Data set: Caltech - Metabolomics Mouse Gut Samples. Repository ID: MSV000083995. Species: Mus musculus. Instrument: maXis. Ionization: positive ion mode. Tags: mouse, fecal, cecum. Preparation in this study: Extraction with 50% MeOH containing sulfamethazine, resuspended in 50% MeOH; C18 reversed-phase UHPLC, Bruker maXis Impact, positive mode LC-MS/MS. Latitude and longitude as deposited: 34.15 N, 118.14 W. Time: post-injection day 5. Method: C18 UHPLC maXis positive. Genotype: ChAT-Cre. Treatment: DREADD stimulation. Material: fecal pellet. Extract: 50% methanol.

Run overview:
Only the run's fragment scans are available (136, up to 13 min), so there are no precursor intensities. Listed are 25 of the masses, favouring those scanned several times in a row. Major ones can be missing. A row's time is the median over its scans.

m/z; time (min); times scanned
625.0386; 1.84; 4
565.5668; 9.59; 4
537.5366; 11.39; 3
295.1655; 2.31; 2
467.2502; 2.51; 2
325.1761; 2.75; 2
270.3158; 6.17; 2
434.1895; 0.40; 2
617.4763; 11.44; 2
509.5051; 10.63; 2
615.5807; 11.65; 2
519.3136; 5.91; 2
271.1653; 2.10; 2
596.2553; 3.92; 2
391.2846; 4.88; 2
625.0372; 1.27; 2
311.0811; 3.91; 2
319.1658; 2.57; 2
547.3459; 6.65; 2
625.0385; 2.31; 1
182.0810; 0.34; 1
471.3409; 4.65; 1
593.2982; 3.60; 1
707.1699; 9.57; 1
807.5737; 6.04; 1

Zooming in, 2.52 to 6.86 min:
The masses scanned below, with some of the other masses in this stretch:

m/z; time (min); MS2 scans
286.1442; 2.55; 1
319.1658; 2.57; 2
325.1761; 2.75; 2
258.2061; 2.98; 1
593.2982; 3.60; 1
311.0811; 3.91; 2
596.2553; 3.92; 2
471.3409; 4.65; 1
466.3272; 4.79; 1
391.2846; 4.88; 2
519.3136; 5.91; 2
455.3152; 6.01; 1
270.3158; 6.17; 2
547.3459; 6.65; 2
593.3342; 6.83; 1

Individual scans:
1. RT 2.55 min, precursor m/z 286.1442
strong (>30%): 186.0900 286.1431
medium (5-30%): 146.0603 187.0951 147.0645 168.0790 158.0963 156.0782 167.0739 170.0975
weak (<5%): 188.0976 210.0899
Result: Best ion formula, uncertain: C17H20NO3+. (p = 0.71).
Annotated peaks: 286.1431 precursor; 210.0899 C14H12NO+ (loss of C3H8O2); 186.0900 C12H12NO+; 158.0963 C11H12N+; 146.0603 C9H8NO+

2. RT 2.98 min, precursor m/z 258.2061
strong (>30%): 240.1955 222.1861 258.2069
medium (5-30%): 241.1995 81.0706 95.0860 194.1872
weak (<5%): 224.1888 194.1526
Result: C14H28NO3+; most likely C14H27NO3 as [M+H]+. No structure assigned. A better scan would help confirm this. (p = 0.87).
Annotated peaks: 258.2069 precursor; 240.1955 C14H26NO2+ (loss of H2O); 194.1526 C12H20NO+; 95.0860 C7H11+; 81.0706 C6H9+
Ranked candidates for C14H27NO3 [M+H]+: CC1NC(CCCCCCCC(=O)O)CCC1O 0.11; none of these 0.89

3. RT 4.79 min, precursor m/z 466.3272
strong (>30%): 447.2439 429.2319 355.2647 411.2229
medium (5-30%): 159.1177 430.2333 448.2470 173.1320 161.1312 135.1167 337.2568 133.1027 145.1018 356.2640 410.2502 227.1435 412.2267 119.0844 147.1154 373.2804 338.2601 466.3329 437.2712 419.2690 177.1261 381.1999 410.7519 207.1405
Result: The ion is C25H44N3O5+. A better scan would help confirm this. Much of the strong signal is not assigned to this ion.

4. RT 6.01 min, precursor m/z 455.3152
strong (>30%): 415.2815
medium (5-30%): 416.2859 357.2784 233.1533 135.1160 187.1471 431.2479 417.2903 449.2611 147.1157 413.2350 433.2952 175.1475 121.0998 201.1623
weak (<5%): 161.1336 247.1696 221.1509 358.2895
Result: Best ion formula, uncertain: C29H43O4+. Another ion of the same compound would help confirm this. (p = 0.76).
Annotated peaks: 415.2815 C26H39O4+ (loss of C3H4); 357.2784 C24H37O2+ (loss of C5H6O2); 233.1533 C15H21O2+; 201.1623 C15H21+; 187.1471 C14H19+; 175.1475 C13H19+; 147.1157 C11H15+; 135.1160 C10H15+

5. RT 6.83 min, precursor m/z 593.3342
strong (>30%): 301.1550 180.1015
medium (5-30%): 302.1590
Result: C33H45N4O6+; most likely C33H44N4O6 as [M+H]+. No structure assigned.

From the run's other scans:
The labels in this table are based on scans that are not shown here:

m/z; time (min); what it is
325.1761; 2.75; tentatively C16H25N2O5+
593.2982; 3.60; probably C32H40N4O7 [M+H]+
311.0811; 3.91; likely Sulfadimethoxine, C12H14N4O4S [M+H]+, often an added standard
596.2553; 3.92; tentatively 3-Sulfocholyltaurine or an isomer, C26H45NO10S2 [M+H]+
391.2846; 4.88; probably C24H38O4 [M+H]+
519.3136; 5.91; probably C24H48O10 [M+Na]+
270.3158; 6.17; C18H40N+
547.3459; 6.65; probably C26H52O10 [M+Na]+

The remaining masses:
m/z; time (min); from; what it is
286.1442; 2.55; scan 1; tentatively C17H20NO3+
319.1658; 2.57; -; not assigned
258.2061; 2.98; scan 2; probably C14H27NO3 [M+H]+
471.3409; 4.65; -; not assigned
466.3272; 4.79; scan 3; probably C25H44N3O5+ (the spectrum may be mixed)
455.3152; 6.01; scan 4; tentatively C29H43O4+
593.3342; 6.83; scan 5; probably C33H44N4O6 [M+H]+